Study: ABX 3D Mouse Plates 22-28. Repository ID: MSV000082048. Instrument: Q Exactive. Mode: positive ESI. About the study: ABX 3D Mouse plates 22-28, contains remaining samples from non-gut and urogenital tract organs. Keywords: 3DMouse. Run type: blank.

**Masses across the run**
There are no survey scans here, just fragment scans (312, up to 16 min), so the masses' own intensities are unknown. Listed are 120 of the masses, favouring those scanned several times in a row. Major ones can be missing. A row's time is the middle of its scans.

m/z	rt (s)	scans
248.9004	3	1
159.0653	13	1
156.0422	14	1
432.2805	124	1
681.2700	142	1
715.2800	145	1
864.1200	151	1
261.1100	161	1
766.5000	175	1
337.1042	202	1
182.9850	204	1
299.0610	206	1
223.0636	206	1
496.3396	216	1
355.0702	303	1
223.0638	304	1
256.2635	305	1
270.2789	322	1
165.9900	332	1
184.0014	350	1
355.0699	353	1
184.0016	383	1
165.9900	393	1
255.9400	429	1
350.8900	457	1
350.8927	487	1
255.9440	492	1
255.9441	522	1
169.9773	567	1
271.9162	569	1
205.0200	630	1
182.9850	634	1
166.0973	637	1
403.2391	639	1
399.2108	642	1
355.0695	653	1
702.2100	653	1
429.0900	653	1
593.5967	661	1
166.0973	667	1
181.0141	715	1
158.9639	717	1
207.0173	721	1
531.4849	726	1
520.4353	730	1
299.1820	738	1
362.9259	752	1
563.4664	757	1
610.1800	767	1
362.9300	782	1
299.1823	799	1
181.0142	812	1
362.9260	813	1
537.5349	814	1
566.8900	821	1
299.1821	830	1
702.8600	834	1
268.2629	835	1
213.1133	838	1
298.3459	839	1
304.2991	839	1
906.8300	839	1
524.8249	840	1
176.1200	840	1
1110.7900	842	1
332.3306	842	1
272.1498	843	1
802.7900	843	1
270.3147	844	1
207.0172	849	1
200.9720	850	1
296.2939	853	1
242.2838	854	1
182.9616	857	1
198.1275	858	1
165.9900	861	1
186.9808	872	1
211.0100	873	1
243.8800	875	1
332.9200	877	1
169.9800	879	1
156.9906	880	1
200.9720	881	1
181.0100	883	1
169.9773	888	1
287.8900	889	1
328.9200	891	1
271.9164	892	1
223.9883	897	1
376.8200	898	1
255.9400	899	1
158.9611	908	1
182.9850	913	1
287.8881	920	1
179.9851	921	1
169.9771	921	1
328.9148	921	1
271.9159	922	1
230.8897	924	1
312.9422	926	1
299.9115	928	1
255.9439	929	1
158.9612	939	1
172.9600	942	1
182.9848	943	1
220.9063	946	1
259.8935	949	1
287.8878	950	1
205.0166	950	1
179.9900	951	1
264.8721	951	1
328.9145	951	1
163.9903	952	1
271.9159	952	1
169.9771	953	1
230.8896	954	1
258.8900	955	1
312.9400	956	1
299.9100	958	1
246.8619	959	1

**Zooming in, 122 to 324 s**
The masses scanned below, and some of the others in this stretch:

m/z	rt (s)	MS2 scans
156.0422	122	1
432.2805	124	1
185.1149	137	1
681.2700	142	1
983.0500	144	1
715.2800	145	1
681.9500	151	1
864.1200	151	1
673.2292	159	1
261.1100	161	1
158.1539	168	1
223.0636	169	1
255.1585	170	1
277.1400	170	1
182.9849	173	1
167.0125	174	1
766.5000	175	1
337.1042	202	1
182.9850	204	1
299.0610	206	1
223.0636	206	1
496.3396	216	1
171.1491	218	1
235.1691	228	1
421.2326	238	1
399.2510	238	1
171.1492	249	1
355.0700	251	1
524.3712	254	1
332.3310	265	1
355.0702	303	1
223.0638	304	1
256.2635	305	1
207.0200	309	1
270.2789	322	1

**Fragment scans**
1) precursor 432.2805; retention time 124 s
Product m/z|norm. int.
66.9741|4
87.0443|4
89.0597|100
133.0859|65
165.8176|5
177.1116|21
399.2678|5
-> Tentatively Nonaethylene glycol, OCCOCCOCCOCCOCCOCCOCCOCCOCCO (C18H38O10, [M+NH4]+). (p = 0.57). Likely class: Organooxygen compounds.
Peak formulas, by exact mass: 177.1116 = C8H17O4+; 133.0859 = C6H13O3+; 89.0597 = C4H9O2+; 87.0443 = C4H7O2+
Possible structures for C18H38O10 [M+NH4]+ (probability): Nonaethylene glycol, OCCOCCOCCOCCOCCOCCOCCOCCOCCO 0.57; not listed 0.43

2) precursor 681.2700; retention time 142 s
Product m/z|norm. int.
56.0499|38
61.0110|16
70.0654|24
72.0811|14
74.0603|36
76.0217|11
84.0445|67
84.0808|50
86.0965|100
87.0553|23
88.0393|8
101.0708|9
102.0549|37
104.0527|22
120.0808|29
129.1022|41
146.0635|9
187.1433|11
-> The ion is best explained as C25H49N2O17S+.
Peak formulas, by exact mass: 187.1433 = C9H19N2O2+; 146.0635 = C6H12NOS+; 129.1022 = C6H13N2O+; 120.0808 = C8H10N+; 104.0527 = C4H10NS+; 102.0549 = C4H8NO2+; 101.0708 = C4H9N2O+; 88.0393 = C3H6NO2+; 87.0553 = C3H7N2O+; 86.0965 = C5H12N+; 84.0808 = C5H10N+; 84.0445 = C4H6NO+; 76.0217 = C2H6NS+; 74.0603 = C3H8NO+; 72.0811 = C4H10N+; 70.0654 = C4H8N+; 61.0110 = C2H5S+; 56.0499 = C3H6N+

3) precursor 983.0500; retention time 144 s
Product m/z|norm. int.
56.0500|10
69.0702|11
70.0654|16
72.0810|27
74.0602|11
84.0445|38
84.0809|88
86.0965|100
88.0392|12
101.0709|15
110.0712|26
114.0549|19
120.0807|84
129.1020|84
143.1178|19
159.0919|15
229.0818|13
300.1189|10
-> Unknown.

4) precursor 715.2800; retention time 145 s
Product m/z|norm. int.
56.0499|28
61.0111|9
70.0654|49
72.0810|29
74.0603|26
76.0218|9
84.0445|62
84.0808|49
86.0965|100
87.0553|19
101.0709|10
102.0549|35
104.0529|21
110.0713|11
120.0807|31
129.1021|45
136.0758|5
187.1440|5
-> Unassigned.

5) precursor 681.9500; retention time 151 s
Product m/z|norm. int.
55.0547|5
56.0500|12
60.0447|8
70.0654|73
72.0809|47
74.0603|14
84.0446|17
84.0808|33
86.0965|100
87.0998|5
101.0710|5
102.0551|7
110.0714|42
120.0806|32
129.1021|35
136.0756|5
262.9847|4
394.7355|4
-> Not annotated.

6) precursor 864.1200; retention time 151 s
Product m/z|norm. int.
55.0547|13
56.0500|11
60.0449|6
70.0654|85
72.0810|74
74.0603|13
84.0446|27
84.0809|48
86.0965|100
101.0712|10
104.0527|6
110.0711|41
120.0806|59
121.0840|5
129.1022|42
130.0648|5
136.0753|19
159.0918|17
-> Unknown.

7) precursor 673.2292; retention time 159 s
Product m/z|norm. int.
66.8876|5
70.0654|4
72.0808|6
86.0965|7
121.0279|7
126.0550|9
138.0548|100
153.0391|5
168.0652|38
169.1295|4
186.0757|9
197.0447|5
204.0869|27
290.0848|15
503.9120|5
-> The ion is C25H41N2O19+. (p = 1.00). Likely class: Organooxygen compounds.
Peak formulas, by exact mass: 204.0869 = C8H14NO5+; 197.0447 = C9H9O5+; 186.0757 = C8H12NO4+; 168.0652 = C8H10NO3+; 153.0391 = C4H9O6+; 138.0548 = C7H8NO2+; 126.0550 = C6H8NO2+; 121.0279 = C7H5O2+; 86.0965 = C5H12N+; 72.0808 = C4H10N+; 70.0654 = C4H8N+
Possible structures for C25H42N2O20 [M+H-H2O]+ (probability): beta-Neup5Gc-(2->6)-Galp-(1->4)-GlcpNAc, CC(=O)NC1C(O)OC(CO)C(OC2OC(COC3(C(=O)O)CC(O)C(NC(=O)CO)C(C(O)C(O)CO)O3)C(O)C(O)C2O)C1O 0.09; alpha-Neup5Gc-(2->3)-Galp-(1->4)-GlcNAcp, CC(=O)NC1C(O)OC(CO)C(OC2OC(CO)C(O)C(OC3(C(=O)O)CC(O)C(NC(=O)CO)C(C(O)C(O)CO)O3)C2O)C1O 0.04; not listed 0.87

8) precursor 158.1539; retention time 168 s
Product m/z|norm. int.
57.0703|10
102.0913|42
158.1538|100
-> C9H20NO+; most likely C9H19NO as [M+H]+. No structure assigned. (p = 0.98).
Peak formulas, by exact mass: 158.1538 = precursor; 102.0913 = C5H12NO+ loss of C4H8; 57.0703 = C4H9+

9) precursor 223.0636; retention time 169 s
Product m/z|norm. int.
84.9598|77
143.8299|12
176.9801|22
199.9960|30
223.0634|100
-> Reads as inorganic or metal-containing ion. This scan alone may not settle the call. (p = 0.74)

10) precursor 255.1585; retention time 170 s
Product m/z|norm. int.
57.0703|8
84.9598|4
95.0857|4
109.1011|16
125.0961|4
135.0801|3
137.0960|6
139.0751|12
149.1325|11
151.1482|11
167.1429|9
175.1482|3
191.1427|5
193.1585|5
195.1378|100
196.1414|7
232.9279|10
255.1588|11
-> C14H23O4+; most likely C14H22O4 as [M+H]+. No structure assigned. (p = 0.90).
Peak formulas, by exact mass: 255.1588 = precursor; 195.1378 = C12H19O2+ loss of C2H4O2; 193.1585 = C13H21O+ loss of CH2O3; 191.1427 = C13H19O+ loss of CH2O2 + H2O; 167.1429 = C11H19O+ loss of C3H4O3; 151.1482 = C11H19+; 149.1325 = C11H17+; 139.0751 = C8H11O2+; 137.0960 = C9H13O+; 109.1011 = C8H13+; 95.0857 = C7H11+; 57.0703 = C4H9+

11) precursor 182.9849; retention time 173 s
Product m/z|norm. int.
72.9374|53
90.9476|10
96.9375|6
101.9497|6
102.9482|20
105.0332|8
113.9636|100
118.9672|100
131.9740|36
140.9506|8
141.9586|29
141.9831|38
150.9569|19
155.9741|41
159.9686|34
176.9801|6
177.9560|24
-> Reads as inorganic or metal-containing ion. (p = 0.80)

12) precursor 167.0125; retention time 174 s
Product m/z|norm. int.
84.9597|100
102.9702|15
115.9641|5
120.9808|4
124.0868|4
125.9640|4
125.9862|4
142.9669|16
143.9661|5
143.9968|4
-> Reads as inorganic or metal-containing ion. (p = 0.80)

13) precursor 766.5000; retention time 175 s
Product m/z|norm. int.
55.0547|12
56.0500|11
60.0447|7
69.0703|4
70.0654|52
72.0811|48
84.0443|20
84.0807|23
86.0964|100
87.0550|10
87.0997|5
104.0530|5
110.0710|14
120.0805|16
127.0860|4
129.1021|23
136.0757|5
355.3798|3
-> No confident match or formula.

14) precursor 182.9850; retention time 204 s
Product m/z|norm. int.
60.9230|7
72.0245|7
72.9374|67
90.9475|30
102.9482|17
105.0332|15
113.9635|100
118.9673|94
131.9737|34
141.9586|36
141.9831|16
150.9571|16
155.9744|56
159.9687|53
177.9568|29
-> Reads as inorganic or metal-containing ion. (p = 0.80)

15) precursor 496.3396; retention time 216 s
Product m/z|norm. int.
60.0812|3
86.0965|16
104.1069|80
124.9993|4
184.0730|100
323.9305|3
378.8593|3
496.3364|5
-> Level 3: LPC 16:0 | C24H50NO7P | [M+H]+. Branching and the place of the chain on the backbone are not determined.
Peak formulas, by exact mass: 496.3364 = precursor; 184.0730 = C5H15NO4P+; 104.1069 = C5H14NO+; 86.0965 = C5H12N+

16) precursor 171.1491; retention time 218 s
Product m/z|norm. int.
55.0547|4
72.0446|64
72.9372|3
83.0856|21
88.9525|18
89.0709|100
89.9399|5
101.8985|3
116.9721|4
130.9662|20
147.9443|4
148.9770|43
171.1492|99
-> C9H19N2O+; most likely C9H18N2O as [M+H]+. No structure assigned. (p = 0.96).
Peak formulas, by exact mass: 171.1492 = precursor; 89.0709 = C3H9N2O+ loss of C6H10; 83.0856 = C6H11+ loss of C3H8N2O; 72.0446 = C3H6NO+ loss of C6H13N; 55.0547 = C4H7+
Possible structures for C9H18N2O [M+H]+ (probability): 3-Cyclohexyl-1,1-dimethylurea, CN(C)C(=O)NC1CCCCC1 0.34; not listed 0.66

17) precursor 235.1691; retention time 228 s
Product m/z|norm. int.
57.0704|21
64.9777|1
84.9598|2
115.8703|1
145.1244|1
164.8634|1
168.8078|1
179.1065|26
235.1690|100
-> Likely 3,5-Ditert-butyl-4-hydroxybenzaldehyde, CC(C)(C)c1cc(C=O)cc(C(C)(C)C)c1O (C15H22O2, [M+H]+). (p = 0.76).
Peak formulas, by exact mass: 235.1690 = precursor; 179.1065 = C11H15O2+ (*c1cc(C=O)cc(C(C)(C)C)c1O); 57.0704 = C4H9+ (*C(C)(C)C)
Possible structures for C15H22O2 [M+H]+ (probability): 3,5-Ditert-butyl-4-hydroxybenzaldehyde, CC(C)(C)c1cc(C=O)cc(C(C)(C)C)c1O 0.76; 3,5-Di-tert-butylsalicylaldehyde, CC(C)(C)c1cc(C=O)c(O)c(C(C)(C)C)c1 0.11; not listed 0.13

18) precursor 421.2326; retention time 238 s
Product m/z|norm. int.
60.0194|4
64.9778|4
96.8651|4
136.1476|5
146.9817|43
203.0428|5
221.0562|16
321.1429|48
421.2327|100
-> C18H39NaO7P+; most likely C18H39O7P as [M+Na]+. No structure assigned. (p = 0.99). Likely class: Organic phosphoric acids and derivatives.
Peak formulas, by exact mass: 421.2327 = precursor; 321.1429 = C12H27NaO6P+; 146.9817 = C2H5NaO4P+

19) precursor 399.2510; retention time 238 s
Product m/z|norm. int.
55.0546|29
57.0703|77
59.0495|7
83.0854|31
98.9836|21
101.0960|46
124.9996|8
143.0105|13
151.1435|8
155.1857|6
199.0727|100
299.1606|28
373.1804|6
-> Comes out with scan 18, and the two masses fit one molecule, C18H39O7P, as [M+Na]+ there and [M+H]+ here. [M+H]+ of C18H39O7P: Tri(butoxyethyl)phosphate, CCCCOCCOP(=O)(OCCOCCCC)OCCOCCCC, or an isomer much like it. (p = 0.96). Likely class: Organic phosphoric acids and derivatives.
Peak formulas, by exact mass: 299.1606 = C12H28O6P+; 199.0727 = C6H16O5P+; 143.0105 = C2H8O5P+; 124.9996 = C2H6O4P+; 101.0960 = C6H13O+; 98.9836 = H4O4P+; 83.0854 = C6H11+; 59.0495 = C3H7O+; 57.0703 = C4H9+; 55.0546 = C4H7+
Possible structures for C18H39O7P [M+H]+ (probability): Tri(butoxyethyl)phosphate, CCCCOCCOP(=O)(OCCOCCCC)OCCOCCCC 0.48; not listed 0.52

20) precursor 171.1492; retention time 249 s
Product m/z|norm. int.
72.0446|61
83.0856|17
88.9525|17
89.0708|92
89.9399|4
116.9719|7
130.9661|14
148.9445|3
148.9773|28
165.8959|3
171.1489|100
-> C9H19N2O+; most likely C9H18N2O as [M+H]+. No structure assigned. (p = 0.95).
Peak formulas, by exact mass: 171.1489 = precursor; 89.0708 = C3H9N2O+ loss of C6H10; 83.0856 = C6H11+ loss of C3H8N2O; 72.0446 = C3H6NO+ loss of C6H13N
Possible structures for C9H18N2O [M+H]+ (probability): 3-Cyclohexyl-1,1-dimethylurea, CN(C)C(=O)NC1CCCCC1 0.37; not listed 0.63

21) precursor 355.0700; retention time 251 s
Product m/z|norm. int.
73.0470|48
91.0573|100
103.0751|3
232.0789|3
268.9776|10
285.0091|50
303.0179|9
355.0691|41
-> Reads as siloxane background ion. (p = 0.95)

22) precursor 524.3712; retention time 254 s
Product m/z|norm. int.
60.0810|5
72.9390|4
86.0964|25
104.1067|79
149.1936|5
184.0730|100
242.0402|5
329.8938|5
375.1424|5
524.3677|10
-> LPC 18:0, C26H54NO7P, [M+H]+; lysophosphatidylcholine by its class-specific fragments.
Peak formulas, by exact mass: 524.3677 = precursor; 184.0730 = C5H15NO4P+; 104.1067 = C5H14NO+; 86.0964 = C5H12N+; 60.0810 = C3H10N+

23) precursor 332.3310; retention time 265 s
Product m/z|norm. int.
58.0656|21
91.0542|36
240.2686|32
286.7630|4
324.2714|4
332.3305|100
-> [M]+ of C23H42N: Benzyl-dimethyl-tetradecylammonium, CCCCCCCCCCCCCC[N+](C)(C)Cc1ccccc1, or an isomer much like it. (p = 0.95). Likely class: Benzene and substituted derivatives.
Peak formulas, by exact mass: 332.3305 = precursor; 240.2686 = C16H34N+ loss of C7H8; 91.0542 = C7H7+; 58.0656 = C3H8N+
Possible structures for C23H42N [M]+ (probability): Benzyl-dimethyl-tetradecylammonium, CCCCCCCCCCCCCC[N+](C)(C)Cc1ccccc1 0.48; not listed 0.52

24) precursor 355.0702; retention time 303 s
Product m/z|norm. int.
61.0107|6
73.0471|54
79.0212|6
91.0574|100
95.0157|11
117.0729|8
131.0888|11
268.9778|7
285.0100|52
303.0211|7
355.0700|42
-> Reads as siloxane background ion. (p = 0.95)

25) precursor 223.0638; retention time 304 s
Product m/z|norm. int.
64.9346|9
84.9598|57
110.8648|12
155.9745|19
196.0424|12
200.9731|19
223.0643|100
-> Reads as inorganic or metal-containing ion. This scan alone may not settle the call. (p = 0.78)

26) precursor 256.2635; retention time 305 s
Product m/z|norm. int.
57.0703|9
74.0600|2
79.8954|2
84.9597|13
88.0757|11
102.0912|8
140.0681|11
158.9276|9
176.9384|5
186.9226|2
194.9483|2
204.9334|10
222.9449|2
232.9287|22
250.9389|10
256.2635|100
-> The ion is C16H34NO+.

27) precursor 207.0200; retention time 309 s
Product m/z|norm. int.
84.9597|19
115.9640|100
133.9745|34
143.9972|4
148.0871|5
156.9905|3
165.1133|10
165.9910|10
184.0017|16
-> Reads as inorganic or metal-containing ion. This scan alone may not settle the call. (p = 0.76)

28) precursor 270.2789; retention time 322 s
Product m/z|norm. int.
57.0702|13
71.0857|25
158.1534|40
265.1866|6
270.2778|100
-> C17H36NO+; most likely C17H35NO as [M+H]+. No structure assigned. (p = 0.97).
Peak formulas, by exact mass: 270.2778 = precursor; 158.1534 = C9H20NO+; 71.0857 = C5H11+; 57.0702 = C4H9+
Possible structures for C17H35NO [M+H]+ (probability): N,N-bis(2-ethylhexyl)formamide, CCCCC(CC)CN(C=O)CC(CC)CCCC 0.15; N,N-dioctylformamide, CCCCCCCCN(C=O)CCCCCCCC 0.06; N-octylnonanamide, CCCCCCCCNC(=O)CCCCCCCC 0.04; not listed 0.75

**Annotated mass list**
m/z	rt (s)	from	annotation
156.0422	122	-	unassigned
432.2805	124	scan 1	tentatively Nonaethylene glycol, C18H38O10 [M+NH4]+, usually a lab contaminant
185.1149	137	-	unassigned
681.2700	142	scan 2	C25H49N2O17S+
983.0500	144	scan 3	unassigned
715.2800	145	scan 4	unassigned
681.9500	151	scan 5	unassigned
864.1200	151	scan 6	unassigned
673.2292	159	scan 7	C25H41N2O19+
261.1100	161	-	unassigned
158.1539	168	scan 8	probably C9H19NO [M+H]+
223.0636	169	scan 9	probably an inorganic or metal-containing ion
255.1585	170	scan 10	probably C14H22O4 [M+H]+
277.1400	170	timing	probably [M+Na]+ of the molecule that gives 255.1585 (C14H22O4)
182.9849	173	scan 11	probably an inorganic or metal-containing ion
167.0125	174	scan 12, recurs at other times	probably an inorganic or metal-containing ion (perhaps background, or a peak's tail)
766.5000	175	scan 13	unassigned
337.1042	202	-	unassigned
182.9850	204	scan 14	probably an inorganic or metal-containing ion
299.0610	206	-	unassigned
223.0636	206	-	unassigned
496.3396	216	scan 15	LPC 16:0, C24H50NO7P [M+H]+
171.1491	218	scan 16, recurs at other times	probably C9H18N2O [M+H]+ (perhaps background, or a peak's tail)
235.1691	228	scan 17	likely 3,5-Ditert-butyl-4-hydroxybenzaldehyde, C15H22O2 [M+H]+, usually a lab contaminant
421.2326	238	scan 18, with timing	probably [M+Na]+ of the molecule that gives 399.2510 (Tri(butoxyethyl)phosphate or an isomer), usually a lab contaminant
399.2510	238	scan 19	Tri(butoxyethyl)phosphate or an isomer, C18H39O7P [M+H]+, usually a lab contaminant
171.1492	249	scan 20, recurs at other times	probably C9H18N2O [M+H]+ (perhaps background, or a peak's tail)
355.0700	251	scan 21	probably a siloxane background ion
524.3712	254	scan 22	LPC 18:0, C26H54NO7P [M+H]+
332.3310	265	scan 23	Benzyl-dimethyl-tetradecylammonium or an isomer, C23H42N [M]+, usually a lab contaminant
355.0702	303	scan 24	probably a siloxane background ion
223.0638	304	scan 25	probably an inorganic or metal-containing ion
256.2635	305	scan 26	probably C16H34NO+
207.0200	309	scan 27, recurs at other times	probably an inorganic or metal-containing ion (perhaps background, or a peak's tail)
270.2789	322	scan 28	probably C17H35NO [M+H]+

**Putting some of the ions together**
- At 170 s, 2 masses probably come from one molecule, C14H22O4: 255.1585 [M+H]+ and 277.1400 [M+Na]+.
- At 238 s, 2 masses probably come from one molecule, Tri(butoxyethyl)phosphate or an isomer (C18H39O7P), usually a lab contaminant: 399.2510 [M+H]+ and 421.2326 [M+Na]+.